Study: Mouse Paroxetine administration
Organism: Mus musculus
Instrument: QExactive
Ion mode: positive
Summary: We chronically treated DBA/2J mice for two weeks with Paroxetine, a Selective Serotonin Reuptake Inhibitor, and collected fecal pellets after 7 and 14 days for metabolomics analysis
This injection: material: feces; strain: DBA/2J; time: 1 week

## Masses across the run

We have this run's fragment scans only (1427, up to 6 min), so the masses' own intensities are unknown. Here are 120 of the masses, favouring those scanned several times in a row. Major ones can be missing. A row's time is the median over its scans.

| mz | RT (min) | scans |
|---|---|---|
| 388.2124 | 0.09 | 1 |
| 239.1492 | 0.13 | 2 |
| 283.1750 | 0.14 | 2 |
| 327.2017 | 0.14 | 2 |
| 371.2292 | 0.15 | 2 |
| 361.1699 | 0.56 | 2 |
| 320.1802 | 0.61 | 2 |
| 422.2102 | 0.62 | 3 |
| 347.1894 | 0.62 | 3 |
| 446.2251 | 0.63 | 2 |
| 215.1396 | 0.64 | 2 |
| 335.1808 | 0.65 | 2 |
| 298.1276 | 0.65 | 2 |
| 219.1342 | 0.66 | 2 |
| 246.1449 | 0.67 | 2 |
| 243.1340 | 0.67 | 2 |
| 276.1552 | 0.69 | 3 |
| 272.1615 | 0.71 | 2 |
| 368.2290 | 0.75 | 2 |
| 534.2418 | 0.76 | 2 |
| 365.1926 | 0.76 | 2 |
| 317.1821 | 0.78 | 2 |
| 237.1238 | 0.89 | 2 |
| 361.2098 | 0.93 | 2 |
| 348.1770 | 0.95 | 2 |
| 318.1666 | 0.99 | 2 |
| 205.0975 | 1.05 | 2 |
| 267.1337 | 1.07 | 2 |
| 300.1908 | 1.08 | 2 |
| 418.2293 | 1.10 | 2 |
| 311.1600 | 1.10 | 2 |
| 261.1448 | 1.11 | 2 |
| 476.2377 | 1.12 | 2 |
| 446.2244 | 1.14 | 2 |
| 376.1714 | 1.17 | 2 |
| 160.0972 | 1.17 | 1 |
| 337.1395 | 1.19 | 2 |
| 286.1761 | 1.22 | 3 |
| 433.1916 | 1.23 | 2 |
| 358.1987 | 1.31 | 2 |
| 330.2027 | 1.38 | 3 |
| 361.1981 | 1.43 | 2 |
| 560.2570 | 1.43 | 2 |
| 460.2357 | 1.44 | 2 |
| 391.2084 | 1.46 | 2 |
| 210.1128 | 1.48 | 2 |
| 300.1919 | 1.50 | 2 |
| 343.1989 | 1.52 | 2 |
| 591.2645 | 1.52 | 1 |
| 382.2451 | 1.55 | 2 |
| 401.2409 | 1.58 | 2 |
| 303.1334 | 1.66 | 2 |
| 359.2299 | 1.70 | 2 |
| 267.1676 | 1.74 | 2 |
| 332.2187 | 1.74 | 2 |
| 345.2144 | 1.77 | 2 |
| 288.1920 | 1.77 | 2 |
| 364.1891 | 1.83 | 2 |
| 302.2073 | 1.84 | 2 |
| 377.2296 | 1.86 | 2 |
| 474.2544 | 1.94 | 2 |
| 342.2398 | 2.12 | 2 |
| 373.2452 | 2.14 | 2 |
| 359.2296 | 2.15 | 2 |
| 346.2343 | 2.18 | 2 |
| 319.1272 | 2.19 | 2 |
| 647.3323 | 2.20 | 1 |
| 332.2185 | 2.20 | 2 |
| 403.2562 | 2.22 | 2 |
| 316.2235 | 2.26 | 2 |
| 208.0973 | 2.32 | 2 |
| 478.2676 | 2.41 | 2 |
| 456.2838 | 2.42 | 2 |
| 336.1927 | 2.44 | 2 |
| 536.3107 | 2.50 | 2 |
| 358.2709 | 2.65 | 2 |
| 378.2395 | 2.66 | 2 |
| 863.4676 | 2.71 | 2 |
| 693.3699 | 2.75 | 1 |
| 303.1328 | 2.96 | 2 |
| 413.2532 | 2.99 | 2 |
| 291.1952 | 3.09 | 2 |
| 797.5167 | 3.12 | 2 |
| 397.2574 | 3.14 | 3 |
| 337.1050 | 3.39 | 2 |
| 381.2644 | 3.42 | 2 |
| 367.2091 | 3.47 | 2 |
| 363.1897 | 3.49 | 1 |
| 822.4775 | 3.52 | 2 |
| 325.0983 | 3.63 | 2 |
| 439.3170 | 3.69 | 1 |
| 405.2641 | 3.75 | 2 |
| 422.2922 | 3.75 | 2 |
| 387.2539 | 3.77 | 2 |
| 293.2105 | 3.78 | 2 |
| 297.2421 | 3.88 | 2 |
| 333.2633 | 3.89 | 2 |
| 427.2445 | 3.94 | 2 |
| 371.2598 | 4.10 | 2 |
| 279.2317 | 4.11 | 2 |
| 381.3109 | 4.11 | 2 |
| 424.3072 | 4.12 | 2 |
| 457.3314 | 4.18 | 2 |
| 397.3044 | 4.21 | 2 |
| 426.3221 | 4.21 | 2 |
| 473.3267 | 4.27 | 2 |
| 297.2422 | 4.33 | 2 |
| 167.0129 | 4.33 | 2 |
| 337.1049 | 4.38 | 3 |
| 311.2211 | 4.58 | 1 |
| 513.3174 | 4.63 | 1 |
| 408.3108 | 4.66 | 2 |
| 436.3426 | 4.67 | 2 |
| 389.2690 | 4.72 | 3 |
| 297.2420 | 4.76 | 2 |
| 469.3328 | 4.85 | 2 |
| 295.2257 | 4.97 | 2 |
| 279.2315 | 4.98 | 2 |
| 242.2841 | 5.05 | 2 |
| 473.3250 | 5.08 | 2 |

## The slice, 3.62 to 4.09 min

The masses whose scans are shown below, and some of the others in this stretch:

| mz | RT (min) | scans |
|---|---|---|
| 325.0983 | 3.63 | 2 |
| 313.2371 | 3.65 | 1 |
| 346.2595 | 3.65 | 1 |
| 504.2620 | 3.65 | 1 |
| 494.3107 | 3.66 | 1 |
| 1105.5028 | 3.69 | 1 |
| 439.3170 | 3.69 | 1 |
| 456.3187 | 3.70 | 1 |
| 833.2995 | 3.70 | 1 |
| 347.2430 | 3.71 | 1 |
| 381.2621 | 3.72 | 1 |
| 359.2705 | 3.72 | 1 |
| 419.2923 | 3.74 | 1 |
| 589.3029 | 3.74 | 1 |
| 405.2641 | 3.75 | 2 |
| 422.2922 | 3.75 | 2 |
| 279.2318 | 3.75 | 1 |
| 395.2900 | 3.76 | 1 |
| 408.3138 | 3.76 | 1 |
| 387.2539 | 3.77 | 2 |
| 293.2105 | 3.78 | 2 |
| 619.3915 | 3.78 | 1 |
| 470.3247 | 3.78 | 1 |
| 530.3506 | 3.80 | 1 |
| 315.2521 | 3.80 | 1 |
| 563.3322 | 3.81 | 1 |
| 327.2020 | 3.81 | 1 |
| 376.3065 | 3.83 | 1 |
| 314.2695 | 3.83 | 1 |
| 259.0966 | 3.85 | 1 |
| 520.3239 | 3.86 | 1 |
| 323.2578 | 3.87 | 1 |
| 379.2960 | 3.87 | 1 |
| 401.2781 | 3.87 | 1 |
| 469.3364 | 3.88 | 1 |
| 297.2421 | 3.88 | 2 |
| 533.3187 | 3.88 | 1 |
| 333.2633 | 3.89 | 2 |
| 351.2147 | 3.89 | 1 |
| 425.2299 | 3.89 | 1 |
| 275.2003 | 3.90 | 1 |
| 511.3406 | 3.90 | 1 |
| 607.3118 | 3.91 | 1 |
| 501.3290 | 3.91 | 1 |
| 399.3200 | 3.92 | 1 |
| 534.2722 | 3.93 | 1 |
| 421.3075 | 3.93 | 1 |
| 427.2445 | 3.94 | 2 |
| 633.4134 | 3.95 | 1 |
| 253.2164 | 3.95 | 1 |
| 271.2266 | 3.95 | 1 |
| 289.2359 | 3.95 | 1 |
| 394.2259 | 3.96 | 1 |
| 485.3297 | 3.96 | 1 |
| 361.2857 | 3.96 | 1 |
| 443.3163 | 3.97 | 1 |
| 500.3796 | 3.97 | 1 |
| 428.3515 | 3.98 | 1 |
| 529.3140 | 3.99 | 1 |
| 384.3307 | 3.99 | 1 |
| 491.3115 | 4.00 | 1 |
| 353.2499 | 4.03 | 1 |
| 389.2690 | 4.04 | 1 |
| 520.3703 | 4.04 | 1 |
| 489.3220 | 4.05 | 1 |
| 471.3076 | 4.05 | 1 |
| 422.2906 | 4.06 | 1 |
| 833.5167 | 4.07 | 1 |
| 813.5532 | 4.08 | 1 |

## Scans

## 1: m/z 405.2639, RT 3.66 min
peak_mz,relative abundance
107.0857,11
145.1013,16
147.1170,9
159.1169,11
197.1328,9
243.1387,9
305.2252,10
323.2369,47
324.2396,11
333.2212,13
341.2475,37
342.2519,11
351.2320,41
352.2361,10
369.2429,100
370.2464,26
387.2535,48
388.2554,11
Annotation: C24H36O5, [M+H]+: 3a-7,12-diketo-cholanic-acid or an isomer (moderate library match). CC(CCC(=O)O)C1CCC2C3C(=O)CC4CC(O)CCC4(C)C3CC(=O)C12C. Class: Lipids and lipid-like molecules / Steroids and steroid derivatives.
Peaks: 387.2535: C24H35O4+; 369.2429: C24H33O3+; 351.2320: C24H31O2+; 341.2475: C23H33O2+; 333.2212: C24H29O+; 323.2369: C23H31O+; 305.2252: C23H29+; 243.1387: C16H19O2+; 197.1328: C15H17+; 159.1169: C12H15+; 147.1170: C11H15+; 145.1013: C11H13+; 107.0857: C8H11+

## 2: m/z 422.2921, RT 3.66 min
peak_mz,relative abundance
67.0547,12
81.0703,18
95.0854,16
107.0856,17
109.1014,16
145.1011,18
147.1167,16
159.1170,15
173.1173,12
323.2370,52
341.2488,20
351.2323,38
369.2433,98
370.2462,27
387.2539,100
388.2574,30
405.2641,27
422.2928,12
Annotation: Appears at about the same time as scan 1, and the two masses fit one molecule, C24H36O5, as [M+H]+ there and [M+NH4]+ here. [M+NH4]+ of C24H36O5; a weak lead is 3a-7,12-diketo-cholanic-acid, CC(CCC(=O)O)C1CCC2C3C(=O)CC4CC(O)CCC4(C)C3CC(=O)C12C or something close to it. (p = 0.63). Likely class: Steroids and steroid derivatives.
Peaks: 422.2928: C24H40NO5+ (precursor); 405.2641: C24H37O5+; 387.2539: C24H35O4+; 369.2433: C24H33O3+; 351.2323: C24H31O2+; 341.2488: C23H33O2+; 323.2370: C23H31O+; 173.1173: C9H17O3+; 159.1170: C12H15+; 147.1167: C11H15+; 145.1011: C11H13+; 109.1014: C8H13+; 107.0856: C8H11+; 95.0854: C7H11+; 81.0703: C6H9+; 67.0547: C5H7+
Candidates for C24H36O5 [M+NH4]+, with the chance of each: 3a-7,12-diketo-cholanic-acid, CC(CCC(=O)O)C1CCC2C3C(=O)CC4CC(O)CCC4(C)C3CC(=O)C12C (0.33); 3alpha-Hydroxy-1,7-dioxo-5beta-cholan-24-oic Acid, CC(CCC(=O)O)C1CCC2C3C(=O)CC4CC(O)CC(=O)C4(C)C3CCC12C (0.05); CC(CCC(=O)O)C1CCC2C3CC(=O)C4CC(=O)CCC4(C)C3CC(O)C12C (0.03); not listed (0.59)

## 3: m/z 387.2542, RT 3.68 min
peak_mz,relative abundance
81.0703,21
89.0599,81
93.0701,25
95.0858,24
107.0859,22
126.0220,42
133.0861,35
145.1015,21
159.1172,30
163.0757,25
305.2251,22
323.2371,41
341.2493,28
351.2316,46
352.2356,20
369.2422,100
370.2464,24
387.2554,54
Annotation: Comes out with scan 1, and together they fit one molecule, C24H36O5, as [M+H]+ there and [M+H-H2O]+ here. Going by this scan only: Mass differences fit CH2O2 to 341.2493, CH2O2 + H2O to 323.2371. Low-mass fragments fit 159.1172 C12H15+, 145.1015 C11H13+, 107.0859 C8H11+, 95.0858 C7H11+, 93.0701 C7H9+, 89.0599 C4H9O2+, 81.0703 C6H9+. Commonly read as 89.0599 (polyethylene glycol unit), though other structures fit.

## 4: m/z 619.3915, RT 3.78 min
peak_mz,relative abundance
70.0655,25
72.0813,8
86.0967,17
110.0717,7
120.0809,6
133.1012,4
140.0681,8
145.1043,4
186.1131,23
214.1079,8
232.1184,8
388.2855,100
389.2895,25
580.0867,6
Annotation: Low-mass fragments fit 86.0967 C5H12N+, 72.0813 C4H10N+, 70.0655 C4H8N+. Commonly read as 86.0967 (leucine or isoleucine immonium), 70.0655 (proline immonium), though other structures fit.

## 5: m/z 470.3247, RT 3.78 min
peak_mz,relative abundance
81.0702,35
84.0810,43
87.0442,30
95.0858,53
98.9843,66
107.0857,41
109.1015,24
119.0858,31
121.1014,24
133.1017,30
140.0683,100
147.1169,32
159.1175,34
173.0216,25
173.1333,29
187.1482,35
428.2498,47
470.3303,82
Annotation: Ion formula C29H44NO4+; adduct and structure open. A better scan would help confirm this. (p = 0.92).
Peaks: 470.3303: C29H44NO4+ (precursor); 187.1482: C14H19+; 173.1333: C13H17+; 159.1175: C12H15+; 147.1169: C11H15+; 133.1017: C10H13+; 121.1014: C9H13+; 119.0858: C9H11+; 109.1015: C8H13+; 107.0857: C8H11+; 95.0858: C7H11+; 87.0442: C4H7O2+; 84.0810: C5H10N+; 81.0702: C6H9+

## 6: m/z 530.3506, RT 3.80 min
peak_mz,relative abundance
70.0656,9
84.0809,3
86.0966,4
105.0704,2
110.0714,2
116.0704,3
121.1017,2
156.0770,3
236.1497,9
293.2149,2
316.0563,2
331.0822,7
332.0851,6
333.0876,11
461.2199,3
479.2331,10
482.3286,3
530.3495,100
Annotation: Low-mass fragments fit 121.1017 C9H13+, 116.0704 C5H10NO2+, 105.0704 C8H9+, 86.0966 C5H12N+, 84.0809 C5H10N+, 70.0656 C4H8N+. Commonly read as 86.0966 (leucine or isoleucine immonium), 84.0809 (lysine or pipecolate immonium), 70.0656 (proline immonium), though other structures fit.

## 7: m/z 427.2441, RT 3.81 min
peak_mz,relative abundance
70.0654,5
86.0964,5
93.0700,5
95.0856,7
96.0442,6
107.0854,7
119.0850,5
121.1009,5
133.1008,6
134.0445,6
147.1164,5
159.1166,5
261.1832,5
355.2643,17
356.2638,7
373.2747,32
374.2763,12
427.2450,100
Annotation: Low-mass fragments fit 159.1166 C12H15+, 147.1164 C11H15+, 133.1008 C10H13+, 121.1009 C9H13+, 119.0850 C9H11+, 107.0854 C8H11+, 95.0856 C7H11+, 93.0700 C7H9+, 86.0964 C5H12N+, 70.0654 C4H8N+. Commonly read as 86.0964 (leucine or isoleucine immonium), 70.0654 (proline immonium), though other structures fit.

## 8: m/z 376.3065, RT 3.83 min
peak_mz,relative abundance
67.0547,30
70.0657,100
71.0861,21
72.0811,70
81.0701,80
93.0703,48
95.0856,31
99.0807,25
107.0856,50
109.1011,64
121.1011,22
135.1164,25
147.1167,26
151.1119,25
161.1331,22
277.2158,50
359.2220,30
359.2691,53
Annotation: Best ion formula, uncertain: C20H42NO5+. (p = 0.69).
Peaks: 277.2158: C18H29O2+; 161.1331: C12H17+; 151.1119: C10H15O+; 147.1167: C11H15+; 135.1164: C10H15+; 121.1011: C9H13+; 109.1011: C8H13+; 107.0856: C8H11+; 99.0807: C6H11O+; 95.0856: C7H11+; 93.0703: C7H9+; 81.0701: C6H9+; 71.0861: C5H11+; 67.0547: C5H7+

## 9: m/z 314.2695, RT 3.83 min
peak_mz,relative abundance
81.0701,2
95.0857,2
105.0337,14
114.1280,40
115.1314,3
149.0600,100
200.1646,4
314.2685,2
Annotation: Best ion formula, uncertain: C18H36NO3+. A better scan would help confirm this.

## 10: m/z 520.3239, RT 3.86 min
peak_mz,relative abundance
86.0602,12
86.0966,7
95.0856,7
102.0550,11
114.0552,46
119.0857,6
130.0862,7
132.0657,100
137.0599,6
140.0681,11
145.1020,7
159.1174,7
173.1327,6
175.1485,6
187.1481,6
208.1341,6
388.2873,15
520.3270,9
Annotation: Low-mass fragments fit 173.1327 C13H17+, 159.1174 C12H15+, 145.1020 C11H13+, 132.0657 C5H10NO3+, 119.0857 C9H11+, 114.0552 C5H8NO2+, 102.0550 C4H8NO2+, 95.0856 C7H11+, 86.0966 C5H12N+, 86.0602 C4H8NO+. Candidate ion formulas, none certain: C27H47NNaO7+ 0.17.

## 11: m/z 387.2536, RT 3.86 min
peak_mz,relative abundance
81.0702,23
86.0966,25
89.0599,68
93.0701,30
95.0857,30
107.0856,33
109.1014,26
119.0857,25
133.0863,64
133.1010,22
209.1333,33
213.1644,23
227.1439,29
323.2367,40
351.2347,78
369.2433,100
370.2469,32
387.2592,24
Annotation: This mass peaks at the same time as that of scan 1, and together they fit one molecule, C24H36O5, as [M+H]+ there and [M+H-H2O]+ here. Going by this scan only: Mass differences fit H2O to 369.2433, CH2O2 + H2O to 323.2367. Low-mass fragments fit 133.1010 C10H13+, 133.0863 C6H13O3+, 119.0857 C9H11+, 109.1014 C8H13+, 107.0856 C8H11+, 95.0857 C7H11+, 93.0701 C7H9+, 89.0599 C4H9O2+, 86.0966 C5H12N+, 81.0702 C6H9+. Commonly read as 133.0863 (polyethylene glycol unit), 89.0599 (polyethylene glycol unit), 86.0966 (leucine or isoleucine immonium), though other structures fit.

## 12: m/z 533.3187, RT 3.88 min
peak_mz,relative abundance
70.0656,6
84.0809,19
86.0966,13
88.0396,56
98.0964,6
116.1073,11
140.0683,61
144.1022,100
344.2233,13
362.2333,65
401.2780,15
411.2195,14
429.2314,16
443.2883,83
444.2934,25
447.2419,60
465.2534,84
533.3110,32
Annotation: Best ion formula, uncertain: C27H46N2NaO7+. This ion alone may not settle the call. (p = 0.70).
Peaks: 401.2780: C22H38N2NaO3+; 362.2333: C21H32NO4+; 344.2233: C21H30NO3+; 144.1022: C7H14NO2+; 140.0683: C5H11NNaO2+; 116.1073: C6H14NO+; 98.0964: C6H12N+; 88.0396: C3H6NO2+; 86.0966: C5H12N+; 84.0809: C5H10N+; 70.0656: C4H8N+

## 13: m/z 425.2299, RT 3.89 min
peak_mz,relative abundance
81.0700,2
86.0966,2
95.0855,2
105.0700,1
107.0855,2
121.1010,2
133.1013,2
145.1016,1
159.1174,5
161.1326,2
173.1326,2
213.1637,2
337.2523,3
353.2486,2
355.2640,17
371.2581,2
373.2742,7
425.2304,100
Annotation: Ion formula C24H34NaO5+; adduct and structure open. This ion alone may not settle the call.

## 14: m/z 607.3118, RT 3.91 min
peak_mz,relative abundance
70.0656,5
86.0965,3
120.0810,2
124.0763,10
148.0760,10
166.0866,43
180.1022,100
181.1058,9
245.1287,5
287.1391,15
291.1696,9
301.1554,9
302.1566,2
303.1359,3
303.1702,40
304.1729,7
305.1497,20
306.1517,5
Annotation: Best ion formula, uncertain: C33H43N4O7+. (p = 0.82). Likely class: Tetrapyrroles and derivatives.
Peaks: 305.1497: C16H21N2O4+; 303.1702: C17H23N2O3+; 301.1554: C17H21N2O3+; 291.1696: C16H23N2O3+; 287.1391: C16H19N2O3+; 245.1287: C14H17N2O2+; 180.1022: C10H14NO2+; 166.0866: C9H12NO2+; 148.0760: C9H10NO+; 124.0763: C7H10NO+; 70.0656: C4H8N+

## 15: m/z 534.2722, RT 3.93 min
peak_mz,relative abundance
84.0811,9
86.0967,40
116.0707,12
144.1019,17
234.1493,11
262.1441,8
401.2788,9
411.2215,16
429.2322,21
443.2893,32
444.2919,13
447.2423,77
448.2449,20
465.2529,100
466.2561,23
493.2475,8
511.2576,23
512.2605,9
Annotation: Low-mass fragments fit 116.0707 C5H10NO2+, 86.0967 C5H12N+, 84.0811 C5H10N+. Commonly read as 86.0967 (leucine or isoleucine immonium), though other structures fit. Candidate ion formulas, none certain: C25H44NO9S+ 0.08.

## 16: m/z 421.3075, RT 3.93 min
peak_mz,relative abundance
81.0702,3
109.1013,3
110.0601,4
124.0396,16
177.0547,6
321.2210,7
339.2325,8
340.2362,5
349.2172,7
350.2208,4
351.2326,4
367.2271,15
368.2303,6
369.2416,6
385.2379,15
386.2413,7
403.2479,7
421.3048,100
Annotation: Low-mass fragments fit 109.1013 C8H13+, 81.0702 C6H9+.

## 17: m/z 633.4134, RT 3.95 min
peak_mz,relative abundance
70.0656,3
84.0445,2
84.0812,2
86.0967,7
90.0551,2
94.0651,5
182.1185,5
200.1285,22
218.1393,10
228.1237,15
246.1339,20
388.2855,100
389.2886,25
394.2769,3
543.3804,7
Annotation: Low-mass fragments fit 86.0967 C5H12N+. Candidate ion formulas, none certain: C35H57N2O8+ 0.08.

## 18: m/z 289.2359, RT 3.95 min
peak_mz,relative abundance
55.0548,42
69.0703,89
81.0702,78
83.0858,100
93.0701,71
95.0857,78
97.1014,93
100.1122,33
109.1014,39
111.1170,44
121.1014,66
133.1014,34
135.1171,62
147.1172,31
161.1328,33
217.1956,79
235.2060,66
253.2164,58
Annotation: Likely formula C16H32O4 ([M+H]+, ion C16H33O4+). (p = 1.00). Likely class: Fatty Acyls.
Peaks: 253.2164: C16H29O2+; 235.2060: C16H27O+; 217.1956: C16H25+; 147.1172: C11H15+; 135.1171: C10H15+; 133.1014: C10H13+; 121.1014: C9H13+; 111.1170: C8H15+; 109.1014: C8H13+; 97.1014: C7H13+; 95.0857: C7H11+; 93.0701: C7H9+; 83.0858: C6H11+; 81.0702: C6H9+; 69.0703: C5H9+; 55.0548: C4H7+
Candidates for C16H32O4 [M+H]+, with the chance of each: 10,16-dihydroxyhexadecanoic acid, O=C(O)CCCCCCCCC(O)CCCCCCO (0.13); 9,16-dihydroxy-palmitic acid, O=C(O)CCCCCCCC(O)CCCCCCCO (0.05); 11,16-dihydroxyhexadecanoic acid, O=C(O)CCCCCCCCCC(O)CCCCCO (0.03); not listed (0.79)

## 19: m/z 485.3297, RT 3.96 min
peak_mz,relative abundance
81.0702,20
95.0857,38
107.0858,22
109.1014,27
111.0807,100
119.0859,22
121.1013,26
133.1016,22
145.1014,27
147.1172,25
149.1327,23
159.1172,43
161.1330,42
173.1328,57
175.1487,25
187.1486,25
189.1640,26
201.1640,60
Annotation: Likely formula C30H44O5 ([M+H]+, ion C30H45O5+). (p = 0.83). Likely class: Prenol lipids.
Peaks: 201.1640: C15H21+; 189.1640: C14H21+; 187.1486: C14H19+; 175.1487: C13H19+; 173.1328: C13H17+; 161.1330: C12H17+; 159.1172: C12H15+; 149.1327: C11H17+; 147.1172: C11H15+; 145.1014: C11H13+; 133.1016: C10H13+; 121.1013: C9H13+; 119.0859: C9H11+; 111.0807: C7H11O+; 109.1014: C8H13+; 107.0858: C8H11+; 95.0857: C7H11+; 81.0702: C6H9+

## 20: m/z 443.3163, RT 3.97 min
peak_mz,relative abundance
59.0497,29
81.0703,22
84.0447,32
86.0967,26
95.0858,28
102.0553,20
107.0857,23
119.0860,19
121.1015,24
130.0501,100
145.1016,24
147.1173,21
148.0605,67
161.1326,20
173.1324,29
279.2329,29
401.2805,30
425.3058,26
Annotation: Mass differences fit H2O to 425.3058. Low-mass fragments fit 173.1324 C13H17+, 161.1326 C12H17+, 147.1173 C11H15+, 145.1016 C11H13+, 130.0501 C5H8NO3+, 121.1015 C9H13+, 119.0860 C9H11+, 107.0857 C8H11+, 102.0553 C4H8NO2+, 95.0858 C7H11+, 86.0967 C5H12N+, 84.0447 C4H6NO+, 81.0703 C6H9+, 59.0497 C3H7O+. Commonly read as 86.0967 (leucine or isoleucine immonium), 84.0447 (glutamate or glutamine fragment), though other structures fit.

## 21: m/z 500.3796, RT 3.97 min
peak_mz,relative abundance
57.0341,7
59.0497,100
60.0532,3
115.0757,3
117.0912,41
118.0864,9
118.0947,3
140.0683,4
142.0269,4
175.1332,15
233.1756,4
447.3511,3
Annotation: [M+NH4]+ of C24H50O9, probably PPG (8), CC(O)COC(C)COC(C)COC(C)COC(C)COC(C)COC(C)COC(C)CO. (p = 0.72). Likely class: Organooxygen compounds.
Peaks: 175.1332: C9H19O3+; 117.0912: C6H13O2+; 59.0497: C3H7O+; 57.0341: C3H5O+
Candidates for C24H50O9 [M+NH4]+, with the chance of each: PPG (8), CC(O)COC(C)COC(C)COC(C)COC(C)COC(C)COC(C)COC(C)CO (0.72); CC(O)COC(C)COC(C)COC(C)COCC(C)OCC(C)OCC(C)OCC(C)O (0.06); not listed (0.22)

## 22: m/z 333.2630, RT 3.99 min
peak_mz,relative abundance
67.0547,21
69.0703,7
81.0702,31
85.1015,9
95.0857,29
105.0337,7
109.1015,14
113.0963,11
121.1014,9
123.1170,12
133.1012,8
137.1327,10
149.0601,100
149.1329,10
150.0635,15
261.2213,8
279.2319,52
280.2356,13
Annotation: Ion formula C18H37O5+; adduct and structure open. (p = 1.00). Likely class: Fatty Acyls.
Peaks: 279.2319: C18H31O2+; 261.2213: C18H29O+; 149.1329: C11H17+; 137.1327: C10H17+; 133.1012: C10H13+; 123.1170: C9H15+; 121.1014: C9H13+; 113.0963: C7H13O+; 109.1015: C8H13+; 105.0337: C7H5O+; 95.0857: C7H11+; 85.1015: C6H13+; 81.0702: C6H9+; 69.0703: C5H9+; 67.0547: C5H7+

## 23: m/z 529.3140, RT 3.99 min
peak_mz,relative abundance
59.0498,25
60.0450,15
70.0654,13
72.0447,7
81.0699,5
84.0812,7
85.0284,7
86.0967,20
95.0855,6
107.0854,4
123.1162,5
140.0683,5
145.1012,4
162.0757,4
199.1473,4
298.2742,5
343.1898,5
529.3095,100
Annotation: Low-mass fragments fit 145.1012 C11H13+, 123.1162 C9H15+, 107.0854 C8H11+, 95.0855 C7H11+, 86.0967 C5H12N+, 85.0284 C4H5O2+, 84.0812 C5H10N+, 81.0699 C6H9+, 72.0447 C3H6NO+, 70.0654 C4H8N+, 60.0450 C2H6NO+, 59.0498 C3H7O+. Commonly read as 86.0967 (leucine or isoleucine immonium), 84.0812 (lysine or pipecolate immonium), 70.0654 (proline immonium), though other structures fit.

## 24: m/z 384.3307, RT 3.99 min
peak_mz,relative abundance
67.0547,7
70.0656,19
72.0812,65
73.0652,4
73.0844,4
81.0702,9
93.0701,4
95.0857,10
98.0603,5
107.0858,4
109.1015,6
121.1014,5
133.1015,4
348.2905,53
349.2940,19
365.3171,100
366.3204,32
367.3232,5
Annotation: Likely formula C22H42N2O3 ([M+H]+, ion C22H43N2O3+). The selected precursor is its M+1 isotope peak. (p = 0.74)

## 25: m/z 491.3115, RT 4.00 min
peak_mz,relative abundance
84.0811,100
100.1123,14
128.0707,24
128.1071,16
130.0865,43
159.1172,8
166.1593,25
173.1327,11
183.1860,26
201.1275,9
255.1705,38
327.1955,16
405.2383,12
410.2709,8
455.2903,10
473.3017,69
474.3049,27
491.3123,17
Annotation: Best ion formula, uncertain: C27H43N2O6+. (p = 0.77).
Peaks: 491.3123: C27H43N2O6+ (precursor); 473.3017: C27H41N2O5+; 455.2903: C27H39N2O4+; 410.2709: C26H36NO3+; 405.2383: C22H33N2O5+; 327.1955: C21H27O3+; 255.1705: C13H23N2O3+; 201.1275: C14H17O+; 183.1860: C11H23N2+; 173.1327: C13H17+; 166.1593: C11H20N+; 159.1172: C12H15+; 130.0865: C6H12NO2+; 128.1071: C7H14NO+; 128.0707: C6H10NO2+; 100.1123: C6H14N+; 84.0811: C5H10N+

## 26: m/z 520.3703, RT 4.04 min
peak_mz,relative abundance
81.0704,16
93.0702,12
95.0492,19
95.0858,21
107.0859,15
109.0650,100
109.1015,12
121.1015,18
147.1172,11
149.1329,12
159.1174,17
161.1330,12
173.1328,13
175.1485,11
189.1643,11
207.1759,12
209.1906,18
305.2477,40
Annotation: Low-mass fragments fit 173.1328 C13H17+, 161.1330 C12H17+, 159.1174 C12H15+, 149.1329 C11H17+, 147.1172 C11H15+, 121.1015 C9H13+, 109.1015 C8H13+, 107.0859 C8H11+, 95.0858 C7H11+, 93.0702 C7H9+, 81.0704 C6H9+.

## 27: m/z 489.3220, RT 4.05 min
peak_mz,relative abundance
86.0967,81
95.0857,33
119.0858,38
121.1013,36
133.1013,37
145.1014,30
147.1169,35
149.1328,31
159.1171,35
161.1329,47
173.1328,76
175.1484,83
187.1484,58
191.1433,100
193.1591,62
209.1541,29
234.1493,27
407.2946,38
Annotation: Low-mass fragments fit 173.1328 C13H17+, 161.1329 C12H17+, 159.1171 C12H15+, 149.1328 C11H17+, 147.1169 C11H15+, 145.1014 C11H13+, 133.1013 C10H13+, 121.1013 C9H13+, 119.0858 C9H11+, 95.0857 C7H11+, 86.0967 C5H12N+. Commonly read as 86.0967 (leucine or isoleucine immonium), though other structures fit.

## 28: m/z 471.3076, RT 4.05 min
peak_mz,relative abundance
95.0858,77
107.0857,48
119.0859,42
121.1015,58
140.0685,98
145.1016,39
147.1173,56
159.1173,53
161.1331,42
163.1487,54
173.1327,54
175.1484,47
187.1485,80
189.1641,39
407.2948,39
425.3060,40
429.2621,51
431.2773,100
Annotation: Likely formula C29H42O5 ([M+H]+, ion C29H43O5+). (p = 0.75).
Peaks: 431.2773: C26H39O5+; 429.2621: C26H37O5+; 425.3060: C28H41O3+; 407.2948: C28H39O2+; 189.1641: C14H21+; 187.1485: C14H19+; 175.1484: C13H19+; 173.1327: C13H17+; 163.1487: C12H19+; 161.1331: C12H17+; 159.1173: C12H15+; 147.1173: C11H15+; 145.1016: C11H13+; 121.1015: C9H13+; 119.0859: C9H11+; 107.0857: C8H11+; 95.0858: C7H11+

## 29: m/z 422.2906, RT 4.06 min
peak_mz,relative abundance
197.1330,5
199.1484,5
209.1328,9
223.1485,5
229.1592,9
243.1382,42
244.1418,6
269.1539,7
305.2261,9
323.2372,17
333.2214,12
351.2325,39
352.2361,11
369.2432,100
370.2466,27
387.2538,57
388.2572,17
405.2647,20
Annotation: [M+NH4]+ of C24H36O5; a weak lead is 3a-7,12-diketo-cholanic-acid, CC(CCC(=O)O)C1CCC2C3C(=O)CC4CC(O)CCC4(C)C3CC(=O)C12C or something close to it. (p = 0.69). Likely class: Steroids and steroid derivatives.
Peaks: 405.2647: C24H37O5+; 387.2538: C24H35O4+; 369.2432: C24H33O3+; 351.2325: C24H31O2+; 333.2214: C24H29O+; 323.2372: C23H31O+; 305.2261: C23H29+; 229.1592: C16H21O+; 223.1485: C17H19+; 209.1328: C16H17+; 199.1484: C15H19+; 197.1330: C15H17+
Candidates for C24H36O5 [M+NH4]+, with the chance of each: 3a-7,12-diketo-cholanic-acid, CC(CCC(=O)O)C1CCC2C3C(=O)CC4CC(O)CCC4(C)C3CC(=O)C12C (0.46); not listed (0.54)

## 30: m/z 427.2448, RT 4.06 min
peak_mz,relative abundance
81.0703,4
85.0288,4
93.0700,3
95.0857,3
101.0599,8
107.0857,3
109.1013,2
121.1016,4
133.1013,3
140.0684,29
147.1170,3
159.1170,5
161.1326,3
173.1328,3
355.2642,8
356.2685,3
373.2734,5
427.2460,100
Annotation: Likely formula C24H36O5 ([M+Na]+, ion C24H36NaO5+). (p = 0.85). Likely class: Steroids and steroid derivatives. This ion alone may not settle the call.
Peaks: 427.2460: C24H36NaO5+ (precursor); 173.1328: C13H17+; 161.1326: C12H17+; 159.1170: C12H15+; 147.1170: C11H15+; 133.1013: C10H13+; 121.1016: C9H13+; 109.1013: C8H13+; 107.0857: C8H11+; 101.0599: C5H9O2+; 95.0857: C7H11+; 93.0700: C7H9+; 85.0288: C4H5O2+; 81.0703: C6H9+

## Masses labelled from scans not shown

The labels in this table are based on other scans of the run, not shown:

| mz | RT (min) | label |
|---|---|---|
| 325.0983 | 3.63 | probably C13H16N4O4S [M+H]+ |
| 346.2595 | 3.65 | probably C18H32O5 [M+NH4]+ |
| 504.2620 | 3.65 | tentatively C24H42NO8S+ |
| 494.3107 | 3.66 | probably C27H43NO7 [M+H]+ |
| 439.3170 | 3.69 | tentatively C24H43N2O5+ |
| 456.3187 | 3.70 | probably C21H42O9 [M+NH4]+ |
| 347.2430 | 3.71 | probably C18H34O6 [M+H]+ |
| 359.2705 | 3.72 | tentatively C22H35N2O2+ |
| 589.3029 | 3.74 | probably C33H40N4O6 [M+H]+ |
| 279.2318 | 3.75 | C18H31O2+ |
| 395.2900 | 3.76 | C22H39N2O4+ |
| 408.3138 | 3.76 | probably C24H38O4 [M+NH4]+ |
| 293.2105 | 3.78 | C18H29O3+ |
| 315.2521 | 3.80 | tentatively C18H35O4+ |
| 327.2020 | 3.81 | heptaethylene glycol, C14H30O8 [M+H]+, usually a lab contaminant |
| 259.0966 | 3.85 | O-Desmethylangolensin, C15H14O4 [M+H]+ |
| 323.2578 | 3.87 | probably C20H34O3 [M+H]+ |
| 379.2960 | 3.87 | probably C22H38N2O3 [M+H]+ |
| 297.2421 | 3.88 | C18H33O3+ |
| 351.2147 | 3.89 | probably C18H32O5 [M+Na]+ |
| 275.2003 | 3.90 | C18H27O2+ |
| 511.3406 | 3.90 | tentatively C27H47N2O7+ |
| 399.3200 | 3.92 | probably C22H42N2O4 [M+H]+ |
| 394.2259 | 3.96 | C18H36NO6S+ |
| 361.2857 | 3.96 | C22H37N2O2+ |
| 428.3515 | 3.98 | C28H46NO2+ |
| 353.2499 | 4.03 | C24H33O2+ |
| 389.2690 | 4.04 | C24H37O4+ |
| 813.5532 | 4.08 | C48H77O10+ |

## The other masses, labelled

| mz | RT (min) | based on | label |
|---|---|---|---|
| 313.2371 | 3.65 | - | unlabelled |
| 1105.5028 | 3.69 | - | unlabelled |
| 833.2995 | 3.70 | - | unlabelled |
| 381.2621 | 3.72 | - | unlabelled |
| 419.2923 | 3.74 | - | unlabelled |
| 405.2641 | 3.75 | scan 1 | tentatively 3a-7,12-diketo-cholanic-acid or an isomer, C24H36O5 [M+H]+ |
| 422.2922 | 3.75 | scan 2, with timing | probably [M+NH4]+ of the molecule that gives 405.2641 (tentatively 3a-7,12-diketo-cholanic-acid or an isomer) |
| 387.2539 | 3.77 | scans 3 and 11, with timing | probably [M+H-H2O]+ of the molecule that gives 405.2641 (tentatively 3a-7,12-diketo-cholanic-acid or an isomer) |
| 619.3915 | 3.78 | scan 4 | unlabelled |
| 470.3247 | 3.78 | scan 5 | probably C29H44NO4+ |
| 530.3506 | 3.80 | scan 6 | unlabelled |
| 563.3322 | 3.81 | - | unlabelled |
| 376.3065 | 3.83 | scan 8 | tentatively C20H42NO5+ |
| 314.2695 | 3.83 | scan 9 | tentatively C18H36NO3+ |
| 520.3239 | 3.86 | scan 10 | unlabelled |
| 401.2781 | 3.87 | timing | probably [M+Na]+ of the molecule that gives 379.2960 (C22H38N2O3) |
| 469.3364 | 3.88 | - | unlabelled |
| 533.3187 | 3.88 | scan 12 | tentatively C27H46N2NaO7+ |
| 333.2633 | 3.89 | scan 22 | C18H37O5+ |
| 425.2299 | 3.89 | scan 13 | probably C24H34NaO5+ |
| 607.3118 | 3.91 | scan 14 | tentatively C33H43N4O7+ |
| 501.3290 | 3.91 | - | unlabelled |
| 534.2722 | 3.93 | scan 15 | unlabelled |
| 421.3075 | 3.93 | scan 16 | unlabelled |
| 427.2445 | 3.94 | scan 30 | probably C24H36O5 [M+Na]+ |
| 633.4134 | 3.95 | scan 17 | unlabelled |
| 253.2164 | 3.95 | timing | probably [M+H-2H2O]+ of the molecule that gives 289.2359 (C16H32O4) |
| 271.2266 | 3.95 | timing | probably [M+H-H2O]+ of the molecule that gives 289.2359 (C16H32O4) |
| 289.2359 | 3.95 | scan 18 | probably C16H32O4 [M+H]+ |
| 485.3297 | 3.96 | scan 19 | probably C30H44O5 [M+H]+ |
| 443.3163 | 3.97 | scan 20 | unlabelled |
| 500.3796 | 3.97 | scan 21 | likely PPG (8), C24H50O9 [M+NH4]+, usually a lab contaminant |
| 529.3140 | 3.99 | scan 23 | unlabelled |
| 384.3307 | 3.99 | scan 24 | perhaps an isotope peak of C22H43N2O3+ |
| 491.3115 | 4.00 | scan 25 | tentatively C27H43N2O6+ |
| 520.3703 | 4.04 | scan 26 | unlabelled |
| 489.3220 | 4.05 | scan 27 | unlabelled |
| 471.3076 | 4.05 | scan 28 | probably C29H42O5 [M+H]+ |
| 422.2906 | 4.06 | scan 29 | tentatively 3a-7,12-diketo-cholanic-acid or an isomer, C24H36O5 [M+NH4]+ |
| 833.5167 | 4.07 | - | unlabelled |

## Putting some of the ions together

- At 3.75 min, 3 masses probably come from one molecule, tentatively 3a-7,12-diketo-cholanic-acid or an isomer (C24H36O5): 405.2641 [M+H]+, 422.2922 [M+NH4]+ and 387.2539 [M+H-H2O]+.
- At 3.87 min, 2 masses probably come from one molecule, C22H38N2O3: 379.2960 [M+H]+ and 401.2781 [M+Na]+.
- At 3.95 min, 3 masses probably come from one molecule, C16H32O4: 289.2359 [M+H]+, 271.2266 [M+H-H2O]+ and 253.2164 [M+H-2H2O]+.